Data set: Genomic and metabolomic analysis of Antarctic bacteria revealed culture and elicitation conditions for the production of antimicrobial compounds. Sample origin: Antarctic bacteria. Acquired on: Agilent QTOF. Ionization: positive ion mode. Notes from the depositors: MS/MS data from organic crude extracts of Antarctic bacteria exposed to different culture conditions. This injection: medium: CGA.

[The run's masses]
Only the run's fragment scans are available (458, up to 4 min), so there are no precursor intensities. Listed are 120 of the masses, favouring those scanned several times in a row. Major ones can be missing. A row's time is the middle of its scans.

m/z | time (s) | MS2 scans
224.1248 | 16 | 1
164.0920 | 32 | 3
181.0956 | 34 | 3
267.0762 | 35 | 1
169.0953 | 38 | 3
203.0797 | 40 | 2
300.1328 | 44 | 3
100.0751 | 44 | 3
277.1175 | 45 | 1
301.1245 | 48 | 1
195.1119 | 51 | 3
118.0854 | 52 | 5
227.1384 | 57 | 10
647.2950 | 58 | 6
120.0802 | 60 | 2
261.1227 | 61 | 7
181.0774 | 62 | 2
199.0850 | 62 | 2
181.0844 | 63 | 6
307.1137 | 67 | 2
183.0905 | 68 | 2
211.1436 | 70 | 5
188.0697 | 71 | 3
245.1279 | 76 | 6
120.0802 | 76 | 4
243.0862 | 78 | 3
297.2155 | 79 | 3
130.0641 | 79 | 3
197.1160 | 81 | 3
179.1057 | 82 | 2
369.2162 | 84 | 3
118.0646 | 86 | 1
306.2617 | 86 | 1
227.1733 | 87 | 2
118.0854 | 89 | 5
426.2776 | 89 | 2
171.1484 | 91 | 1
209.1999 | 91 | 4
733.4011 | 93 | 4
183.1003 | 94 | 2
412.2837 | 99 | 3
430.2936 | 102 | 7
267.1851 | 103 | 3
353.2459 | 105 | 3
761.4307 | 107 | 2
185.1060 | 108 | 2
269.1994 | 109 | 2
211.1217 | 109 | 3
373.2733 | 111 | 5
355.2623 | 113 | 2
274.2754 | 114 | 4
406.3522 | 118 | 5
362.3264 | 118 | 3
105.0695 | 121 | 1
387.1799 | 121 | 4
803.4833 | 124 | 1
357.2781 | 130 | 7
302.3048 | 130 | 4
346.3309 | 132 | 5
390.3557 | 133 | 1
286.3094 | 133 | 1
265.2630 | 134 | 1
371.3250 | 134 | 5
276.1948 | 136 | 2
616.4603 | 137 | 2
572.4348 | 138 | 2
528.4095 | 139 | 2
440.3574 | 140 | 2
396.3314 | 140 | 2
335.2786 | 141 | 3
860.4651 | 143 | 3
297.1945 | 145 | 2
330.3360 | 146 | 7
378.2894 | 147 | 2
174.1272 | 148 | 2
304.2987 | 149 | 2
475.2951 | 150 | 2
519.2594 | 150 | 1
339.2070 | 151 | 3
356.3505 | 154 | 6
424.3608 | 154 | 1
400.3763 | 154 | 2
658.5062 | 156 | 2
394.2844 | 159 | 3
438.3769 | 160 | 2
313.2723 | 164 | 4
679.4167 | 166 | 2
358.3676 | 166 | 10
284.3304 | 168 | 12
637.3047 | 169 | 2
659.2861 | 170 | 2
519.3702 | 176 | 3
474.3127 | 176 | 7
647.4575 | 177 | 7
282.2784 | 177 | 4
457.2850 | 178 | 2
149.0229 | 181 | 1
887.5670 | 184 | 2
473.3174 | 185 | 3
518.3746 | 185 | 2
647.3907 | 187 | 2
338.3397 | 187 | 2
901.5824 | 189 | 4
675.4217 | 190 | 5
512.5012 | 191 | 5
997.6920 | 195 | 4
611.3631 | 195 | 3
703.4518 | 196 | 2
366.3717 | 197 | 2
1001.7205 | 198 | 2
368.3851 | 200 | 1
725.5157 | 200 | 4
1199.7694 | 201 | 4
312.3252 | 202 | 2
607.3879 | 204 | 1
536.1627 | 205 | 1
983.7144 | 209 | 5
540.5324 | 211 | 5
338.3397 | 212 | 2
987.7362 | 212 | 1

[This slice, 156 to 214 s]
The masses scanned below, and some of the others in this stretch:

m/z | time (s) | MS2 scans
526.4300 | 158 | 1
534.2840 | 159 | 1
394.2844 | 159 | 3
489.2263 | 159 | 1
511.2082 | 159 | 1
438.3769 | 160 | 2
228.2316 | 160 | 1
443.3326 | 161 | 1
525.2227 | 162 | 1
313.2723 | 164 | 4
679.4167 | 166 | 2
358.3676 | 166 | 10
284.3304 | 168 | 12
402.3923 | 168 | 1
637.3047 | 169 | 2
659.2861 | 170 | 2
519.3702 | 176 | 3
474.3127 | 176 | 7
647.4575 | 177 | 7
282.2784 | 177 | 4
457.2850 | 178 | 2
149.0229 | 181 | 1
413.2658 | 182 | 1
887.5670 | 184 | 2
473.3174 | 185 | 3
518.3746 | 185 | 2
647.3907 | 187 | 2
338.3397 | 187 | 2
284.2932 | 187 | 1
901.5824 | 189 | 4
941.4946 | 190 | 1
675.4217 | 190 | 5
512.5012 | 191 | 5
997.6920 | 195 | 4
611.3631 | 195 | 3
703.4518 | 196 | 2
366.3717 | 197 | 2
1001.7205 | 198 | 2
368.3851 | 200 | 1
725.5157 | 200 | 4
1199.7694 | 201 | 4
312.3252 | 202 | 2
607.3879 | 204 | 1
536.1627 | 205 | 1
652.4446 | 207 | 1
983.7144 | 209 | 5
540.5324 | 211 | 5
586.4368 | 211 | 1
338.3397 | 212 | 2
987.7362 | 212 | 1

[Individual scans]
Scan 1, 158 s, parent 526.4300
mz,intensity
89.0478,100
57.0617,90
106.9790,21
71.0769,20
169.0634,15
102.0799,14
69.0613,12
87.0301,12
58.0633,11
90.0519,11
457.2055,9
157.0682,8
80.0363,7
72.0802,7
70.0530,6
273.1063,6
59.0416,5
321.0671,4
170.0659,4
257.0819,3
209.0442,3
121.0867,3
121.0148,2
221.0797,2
Tentative composition C27H60NO8+. A better scan would help confirm this. Some main peaks are unassigned, so the spectrum may be mixed.

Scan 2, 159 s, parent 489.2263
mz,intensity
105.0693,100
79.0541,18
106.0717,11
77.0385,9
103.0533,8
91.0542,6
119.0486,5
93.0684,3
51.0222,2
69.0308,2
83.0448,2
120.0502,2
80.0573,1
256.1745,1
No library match. No confident formula. By mass alone: 91.0542 C7H7+, 79.0541 C6H7+, 77.0385 C6H5+.

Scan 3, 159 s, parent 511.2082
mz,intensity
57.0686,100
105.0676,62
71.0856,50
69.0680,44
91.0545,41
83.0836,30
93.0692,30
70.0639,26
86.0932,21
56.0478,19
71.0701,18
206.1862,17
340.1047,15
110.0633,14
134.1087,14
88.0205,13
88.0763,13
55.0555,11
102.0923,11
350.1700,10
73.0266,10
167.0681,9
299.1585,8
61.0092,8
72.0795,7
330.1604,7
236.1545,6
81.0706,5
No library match. No confident formula. By mass alone: 102.0923 C5H12NO+, 91.0545 C7H7+, 88.0763 C4H10NO+, 83.0836 C6H11+, 81.0706 C6H9+, 73.0266 C3H5O2+, 72.0795 C4H10N+, 71.0856 C5H11+, 70.0639 C4H8N+, 69.0680 C5H9+, 57.0686 C4H9+, 56.0478 C3H6N+, 55.0555 C4H7+.

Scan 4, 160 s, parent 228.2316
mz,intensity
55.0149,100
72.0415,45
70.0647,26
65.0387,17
Composition C14H30NO+; not identified further. A better scan would help confirm this. Some main peaks are unassigned, so the spectrum may be mixed.

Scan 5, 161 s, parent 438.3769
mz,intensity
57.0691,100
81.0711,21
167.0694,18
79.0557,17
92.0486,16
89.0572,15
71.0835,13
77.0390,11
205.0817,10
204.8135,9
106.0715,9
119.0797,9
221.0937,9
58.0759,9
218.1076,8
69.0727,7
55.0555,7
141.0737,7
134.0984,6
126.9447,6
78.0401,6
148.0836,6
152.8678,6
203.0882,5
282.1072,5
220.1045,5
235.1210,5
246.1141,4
Likely formula C23H48O6 ([M+NH4]+, ion C23H52NO6+). Estimated probability 0.79. Class: Organooxygen compounds. A better scan would help confirm this.
Fragment ions: 55.0555 C4H7+; 57.0691 C4H9+; 77.0390 C6H5+; 81.0711 C6H9+
Ranked candidates for C23H48O6 [M+NH4]+: 2-[2-[2-[2-(2-tridecoxyethoxy)ethoxy]ethoxy]ethoxy]ethanol, CCCCCCCCCCCCCOCCOCCOCCOCCOCCO: 21%; none of these: 79%

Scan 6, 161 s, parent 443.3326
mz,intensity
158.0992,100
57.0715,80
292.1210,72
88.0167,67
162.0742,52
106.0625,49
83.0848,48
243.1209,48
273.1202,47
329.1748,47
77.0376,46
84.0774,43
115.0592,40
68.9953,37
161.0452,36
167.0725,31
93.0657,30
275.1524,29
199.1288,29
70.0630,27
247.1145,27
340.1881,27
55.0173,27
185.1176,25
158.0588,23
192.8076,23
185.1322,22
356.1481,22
Appears at about the same time as scan 5, and together they fit one molecule, C23H48O6, as [M+NH4]+ there and [M+Na]+ here. So this ion is probably C23H48NaO6+.

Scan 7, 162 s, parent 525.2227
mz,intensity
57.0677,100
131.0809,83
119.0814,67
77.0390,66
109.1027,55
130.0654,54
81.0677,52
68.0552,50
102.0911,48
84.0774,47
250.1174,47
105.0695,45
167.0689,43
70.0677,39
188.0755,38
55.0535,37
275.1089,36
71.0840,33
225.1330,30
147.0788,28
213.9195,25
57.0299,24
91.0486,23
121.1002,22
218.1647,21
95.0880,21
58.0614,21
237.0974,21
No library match. No confident formula. By mass alone: 130.0654 C9H8N+, 77.0390 C6H5+, 71.0840 C5H11+, 55.0535 C4H7+.

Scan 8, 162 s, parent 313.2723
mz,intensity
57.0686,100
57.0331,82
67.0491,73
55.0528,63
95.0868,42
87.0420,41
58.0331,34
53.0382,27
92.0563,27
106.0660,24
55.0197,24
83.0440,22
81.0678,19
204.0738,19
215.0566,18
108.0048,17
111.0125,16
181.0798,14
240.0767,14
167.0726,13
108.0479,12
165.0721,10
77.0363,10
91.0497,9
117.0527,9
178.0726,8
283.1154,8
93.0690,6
Likely formula C19H36O3 ([M+H]+, ion C19H37O3+). Some main peaks are unassigned, so the spectrum may be mixed.

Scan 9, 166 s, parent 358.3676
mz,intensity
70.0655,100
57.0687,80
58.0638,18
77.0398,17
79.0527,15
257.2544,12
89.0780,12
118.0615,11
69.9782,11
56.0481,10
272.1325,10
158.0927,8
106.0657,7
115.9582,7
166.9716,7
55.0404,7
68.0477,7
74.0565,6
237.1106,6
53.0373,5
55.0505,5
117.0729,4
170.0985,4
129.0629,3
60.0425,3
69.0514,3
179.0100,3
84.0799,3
Tentative composition C22H48NO2+. Estimated probability 0.86. Class: Fatty Acyls.
Fragment ions: 53.0373 C4H5+; 57.0687 C4H9+; 79.0527 C6H7+

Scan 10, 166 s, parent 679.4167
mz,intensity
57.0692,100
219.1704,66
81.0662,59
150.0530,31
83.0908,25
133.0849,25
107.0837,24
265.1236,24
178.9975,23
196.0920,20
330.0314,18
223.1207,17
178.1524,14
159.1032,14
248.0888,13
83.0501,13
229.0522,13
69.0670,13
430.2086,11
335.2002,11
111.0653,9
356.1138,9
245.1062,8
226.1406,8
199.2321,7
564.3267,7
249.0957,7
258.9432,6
Tentatively CC(C)(C)c1cc(CCC(=O)OCC(CO)(CO)COC(=O)CCc2cc(C(C)(C)C)c(O)c(C(C)(C)C)c2)cc(C(C)(C)C)c1O (C39H60O8, [M+Na]+). Another ion of the same compound would help confirm this. Estimated probability 0.54.
Fragment ions: 57.0692 C4H9+; 83.0501 C5H7O+; 219.1704 C13H24NaO+; 265.1236 C18H17O2+

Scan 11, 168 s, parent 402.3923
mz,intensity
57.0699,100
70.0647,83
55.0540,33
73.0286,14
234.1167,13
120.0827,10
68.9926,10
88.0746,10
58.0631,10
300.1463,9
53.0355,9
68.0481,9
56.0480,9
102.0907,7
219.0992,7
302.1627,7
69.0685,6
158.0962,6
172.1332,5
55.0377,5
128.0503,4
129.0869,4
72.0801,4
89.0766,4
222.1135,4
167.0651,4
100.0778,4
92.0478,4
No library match. Tentative formulas, best first: C24H52NO3+, score 0.49. By mass alone: 158.0962 C11H12N+, 88.0746 C4H10NO+, 73.0286 C3H5O2+, 70.0647 C4H8N+, 69.0685 C5H9+, 57.0699 C4H9+, 56.0480 C3H6N+, 55.0540 C4H7+.

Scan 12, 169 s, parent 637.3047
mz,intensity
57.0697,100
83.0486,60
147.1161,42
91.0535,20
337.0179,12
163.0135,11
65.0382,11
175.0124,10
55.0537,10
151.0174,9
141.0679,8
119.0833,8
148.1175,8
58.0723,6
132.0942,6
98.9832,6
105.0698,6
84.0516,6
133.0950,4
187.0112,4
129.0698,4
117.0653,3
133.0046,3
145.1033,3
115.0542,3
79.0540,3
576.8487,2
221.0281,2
Formula only (level 4): C23H46N6O13, [M+Na]+.
Fragment ions: 55.0537 C4H7+; 57.0697 C4H9+; 65.0382 C5H5+; 83.0486 C5H7O+; 91.0535 C7H7+; 105.0698 C8H9+; 147.1161 C11H15+

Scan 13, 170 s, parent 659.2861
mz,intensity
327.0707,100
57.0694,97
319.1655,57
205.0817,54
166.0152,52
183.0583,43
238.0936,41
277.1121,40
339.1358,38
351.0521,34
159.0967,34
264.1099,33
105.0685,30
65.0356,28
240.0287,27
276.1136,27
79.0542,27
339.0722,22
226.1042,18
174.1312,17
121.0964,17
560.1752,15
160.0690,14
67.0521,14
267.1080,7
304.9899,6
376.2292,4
Appears at about the same time as scan 12, and together they fit one molecule, C23H46N6O13, as [M+Na]+ there and [M+2Na-H]+ here. From this scan alone: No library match. No confident formula. By mass alone: 79.0542 C6H7+, 57.0694 C4H9+.

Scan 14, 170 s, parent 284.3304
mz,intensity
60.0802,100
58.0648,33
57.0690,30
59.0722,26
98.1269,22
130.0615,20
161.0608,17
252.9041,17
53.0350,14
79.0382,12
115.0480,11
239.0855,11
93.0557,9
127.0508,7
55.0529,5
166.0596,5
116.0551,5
Composition C19H42N+; not identified further. Estimated probability 0.98. Class: Organonitrogen compounds.
Fragment ions: 55.0529 C4H7+; 57.0690 C4H9+; 58.0648 C3H8N+; 60.0802 C3H10N+

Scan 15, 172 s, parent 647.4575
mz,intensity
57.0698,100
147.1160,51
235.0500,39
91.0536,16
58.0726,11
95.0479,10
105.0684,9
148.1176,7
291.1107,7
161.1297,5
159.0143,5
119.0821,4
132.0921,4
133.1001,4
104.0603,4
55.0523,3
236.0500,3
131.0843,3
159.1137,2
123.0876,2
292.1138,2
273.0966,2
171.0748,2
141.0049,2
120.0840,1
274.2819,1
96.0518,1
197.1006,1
Tentatively Irgafos 168, CC(C)(C)c1ccc(OP(Oc2ccc(C(C)(C)C)cc2C(C)(C)C)Oc2ccc(C(C)(C)C)cc2C(C)(C)C)c(C(C)(C)C)c1 (C42H63O3P, [M+H]+). Estimated probability 0.54.
Fragment ions: 57.0698 C4H9+; 91.0536 C7H7+; 105.0684 C8H9+; 147.1160 C11H15+; 235.0500 C12H12O3P+; 291.1107 C16H20O3P+
Ranked candidates for C42H63O3P [M+H]+: Irgafos 168, CC(C)(C)c1ccc(OP(Oc2ccc(C(C)(C)C)cc2C(C)(C)C)Oc2ccc(C(C)(C)C)cc2C(C)(C)C)c(C(C)(C)C)c1: 54%; none of these: 46%

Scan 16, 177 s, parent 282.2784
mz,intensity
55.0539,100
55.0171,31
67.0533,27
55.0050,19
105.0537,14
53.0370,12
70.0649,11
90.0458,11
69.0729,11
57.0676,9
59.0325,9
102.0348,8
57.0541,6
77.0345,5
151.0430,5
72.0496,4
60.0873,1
Likely formula C18H35NO ([M+H]+, ion C18H36NO+). Estimated probability 0.94.
Fragment ions: 53.0370 C4H5+; 55.0171 C3H3O+; 55.0539 C4H7+; 67.0533 C5H7+; 70.0649 C4H8N+

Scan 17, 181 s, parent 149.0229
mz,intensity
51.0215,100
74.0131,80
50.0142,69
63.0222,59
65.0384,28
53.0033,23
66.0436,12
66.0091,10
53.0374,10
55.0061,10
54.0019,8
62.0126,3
Composition C8H5O3+; not identified further. Estimated probability 1.00.
Fragment ions: 51.0215 C4H3+ loss of C4H2O3; 53.0033 C3HO+ loss of C5H4O2; 63.0222 C5H3+ loss of C3H2O3; 65.0384 C5H5+ loss of C3O3

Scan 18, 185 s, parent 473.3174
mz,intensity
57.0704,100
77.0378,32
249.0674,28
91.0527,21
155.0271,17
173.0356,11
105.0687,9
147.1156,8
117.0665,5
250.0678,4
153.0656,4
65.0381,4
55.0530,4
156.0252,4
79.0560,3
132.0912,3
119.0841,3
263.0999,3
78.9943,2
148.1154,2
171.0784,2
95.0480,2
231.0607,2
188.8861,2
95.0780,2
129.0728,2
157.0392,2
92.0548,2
Composition C29H46O3P+; not identified further. Estimated probability 0.98. Class: Benzene and substituted derivatives.
Fragment ions: 57.0704 C4H9+; 65.0381 C5H5+; 77.0378 C6H5+; 91.0527 C7H7+; 105.0687 C8H9+; 147.1156 C11H15+; 153.0656 C5H14O3P+; 173.0356 C7H10O3P+

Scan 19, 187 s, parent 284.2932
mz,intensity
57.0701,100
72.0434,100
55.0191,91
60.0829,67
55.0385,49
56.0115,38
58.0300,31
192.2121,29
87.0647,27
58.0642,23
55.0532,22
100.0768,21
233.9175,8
Composition C18H38NO+; not identified further. Estimated probability 1.00.
Fragment ions: 55.0191 C3H3O+; 55.0532 C4H7+; 57.0701 C4H9+; 58.0300 C2H4NO+; 58.0642 C3H8N+; 72.0434 C3H6NO+; 100.0768 C5H10NO+ loss of C13H28

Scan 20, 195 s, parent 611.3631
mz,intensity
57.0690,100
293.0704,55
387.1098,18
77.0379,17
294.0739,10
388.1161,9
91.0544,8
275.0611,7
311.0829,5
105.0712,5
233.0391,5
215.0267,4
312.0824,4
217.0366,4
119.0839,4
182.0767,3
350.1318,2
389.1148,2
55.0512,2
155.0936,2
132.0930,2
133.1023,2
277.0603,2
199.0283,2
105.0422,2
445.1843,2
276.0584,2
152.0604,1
Likely formula C40H51O3P ([M+H]+, ion C40H52O3P+). Estimated probability 0.97. Class: Benzene and substituted derivatives.
Fragment ions: 57.0690 C4H9+; 77.0379 C6H5+; 91.0544 C7H7+; 105.0712 C8H9+; 387.1098 C24H20O3P+
Ranked candidates for C40H51O3P [M+H]+: CC(C)(C)c1ccc(OP(=O)(Oc2ccc(C(C)(C)C)cc2C(C)(C)C)c2ccc(-c3ccccc3)cc2)c(C(C)(C)C)c1: 7%; CC(C)(C)c1ccc(OP(Oc2ccccc2-c2ccccc2)Oc2ccc(C(C)(C)C)cc2C(C)(C)C)c(C(C)(C)C)c1 (in silico): 5%; CC(C)(C)c1ccc(OP(Oc2ccc(-c3ccccc3)cc2)Oc2ccc(C(C)(C)C)cc2C(C)(C)C)c(C(C)(C)C)c1 (in silico): 3%; none of these: 85%

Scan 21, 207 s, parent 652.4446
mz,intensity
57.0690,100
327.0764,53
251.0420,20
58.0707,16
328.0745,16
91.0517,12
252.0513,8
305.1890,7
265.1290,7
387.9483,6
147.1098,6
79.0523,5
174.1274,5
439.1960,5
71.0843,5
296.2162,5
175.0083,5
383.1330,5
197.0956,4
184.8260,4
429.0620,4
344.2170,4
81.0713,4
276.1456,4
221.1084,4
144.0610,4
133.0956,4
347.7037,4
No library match. No confident formula. By mass alone: 71.0843 C5H11+, 57.0690 C4H9+.

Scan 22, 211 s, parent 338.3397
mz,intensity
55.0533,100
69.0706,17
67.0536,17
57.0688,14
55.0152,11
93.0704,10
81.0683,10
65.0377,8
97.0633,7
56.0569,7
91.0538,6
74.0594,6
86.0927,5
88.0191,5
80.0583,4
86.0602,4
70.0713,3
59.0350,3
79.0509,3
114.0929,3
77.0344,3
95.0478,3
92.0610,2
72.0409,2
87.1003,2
Composition C22H44NO+; not identified further. Estimated probability 0.99.
Fragment ions: 55.0533 C4H7+; 57.0688 C4H9+; 65.0377 C5H5+; 67.0536 C5H7+; 69.0706 C5H9+; 74.0594 C3H8NO+; 81.0683 C6H9+; 91.0538 C7H7+; 93.0704 C7H9+; 97.0633 C6H9O+

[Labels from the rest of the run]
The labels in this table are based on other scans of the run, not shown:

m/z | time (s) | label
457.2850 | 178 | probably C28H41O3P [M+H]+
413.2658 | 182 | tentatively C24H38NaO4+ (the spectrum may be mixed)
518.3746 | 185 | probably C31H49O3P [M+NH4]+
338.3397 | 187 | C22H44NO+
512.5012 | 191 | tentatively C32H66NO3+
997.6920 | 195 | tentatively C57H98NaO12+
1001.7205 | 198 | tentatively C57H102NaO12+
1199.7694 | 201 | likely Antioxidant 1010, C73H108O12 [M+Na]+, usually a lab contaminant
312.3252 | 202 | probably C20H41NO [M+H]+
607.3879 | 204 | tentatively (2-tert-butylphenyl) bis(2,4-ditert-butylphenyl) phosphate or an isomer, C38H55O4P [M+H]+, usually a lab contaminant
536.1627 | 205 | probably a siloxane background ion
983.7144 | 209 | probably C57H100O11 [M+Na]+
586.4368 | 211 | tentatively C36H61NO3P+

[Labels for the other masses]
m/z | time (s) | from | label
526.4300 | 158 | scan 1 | tentatively C27H60NO8+ (the spectrum may be mixed)
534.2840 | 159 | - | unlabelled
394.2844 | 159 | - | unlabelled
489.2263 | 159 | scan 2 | unlabelled
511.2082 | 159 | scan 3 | unlabelled
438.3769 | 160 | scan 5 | probably C23H48O6 [M+NH4]+
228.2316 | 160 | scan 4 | probably C14H30NO+ (the spectrum may be mixed)
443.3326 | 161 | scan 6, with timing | probably [M+Na]+ of the molecule that gives 438.3769 (C23H48O6)
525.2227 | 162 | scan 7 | unlabelled
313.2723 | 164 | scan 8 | probably C19H36O3 [M+H]+ (the spectrum may be mixed)
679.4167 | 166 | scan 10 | tentatively CC(C)(C)c1cc(CCC(=O)OCC(CO)(CO)COC(=O)CCc2cc(C(C)(C)C)c(O)c(C(C)(C)C)c2)cc(C(C)(C)C)c1O, C39H60O8 [M+Na]+, usually a lab contaminant
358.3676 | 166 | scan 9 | tentatively C22H48NO2+
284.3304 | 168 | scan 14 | C19H42N+
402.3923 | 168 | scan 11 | unlabelled
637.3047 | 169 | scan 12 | probably C23H46N6O13 [M+Na]+
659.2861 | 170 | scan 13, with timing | probably [M+2Na-H]+ of the molecule that gives 637.3047 (C23H46N6O13)
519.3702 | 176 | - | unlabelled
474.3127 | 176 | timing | probably [M+NH4]+ of the molecule that gives 457.2850 (C28H41O3P)
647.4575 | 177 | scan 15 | tentatively Irgafos 168, C42H63O3P [M+H]+, usually a lab contaminant
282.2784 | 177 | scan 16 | probably C18H35NO [M+H]+
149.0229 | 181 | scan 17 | C8H5O3+
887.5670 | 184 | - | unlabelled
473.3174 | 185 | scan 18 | C29H46O3P+
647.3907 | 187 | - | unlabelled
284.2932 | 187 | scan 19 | C18H38NO+
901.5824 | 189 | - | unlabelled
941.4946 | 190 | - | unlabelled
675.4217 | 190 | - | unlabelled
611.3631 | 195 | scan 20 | probably C40H51O3P [M+H]+
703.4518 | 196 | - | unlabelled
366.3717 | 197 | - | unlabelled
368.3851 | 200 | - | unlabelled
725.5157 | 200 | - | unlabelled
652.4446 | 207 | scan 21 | unlabelled
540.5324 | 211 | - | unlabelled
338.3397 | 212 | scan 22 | C22H44NO+
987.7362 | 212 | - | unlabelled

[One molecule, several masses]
- At 160 s, 2 masses probably come from one molecule, C23H48O6: 438.3769 [M+NH4]+ and 443.3326 [M+Na]+.
- At 169 s, 2 masses probably come from one molecule, C23H46N6O13: 637.3047 [M+Na]+ and 659.2861 [M+2Na-H]+.
- At 178 s, 2 masses probably come from one molecule, C28H41O3P: 457.2850 [M+H]+ and 474.3127 [M+NH4]+.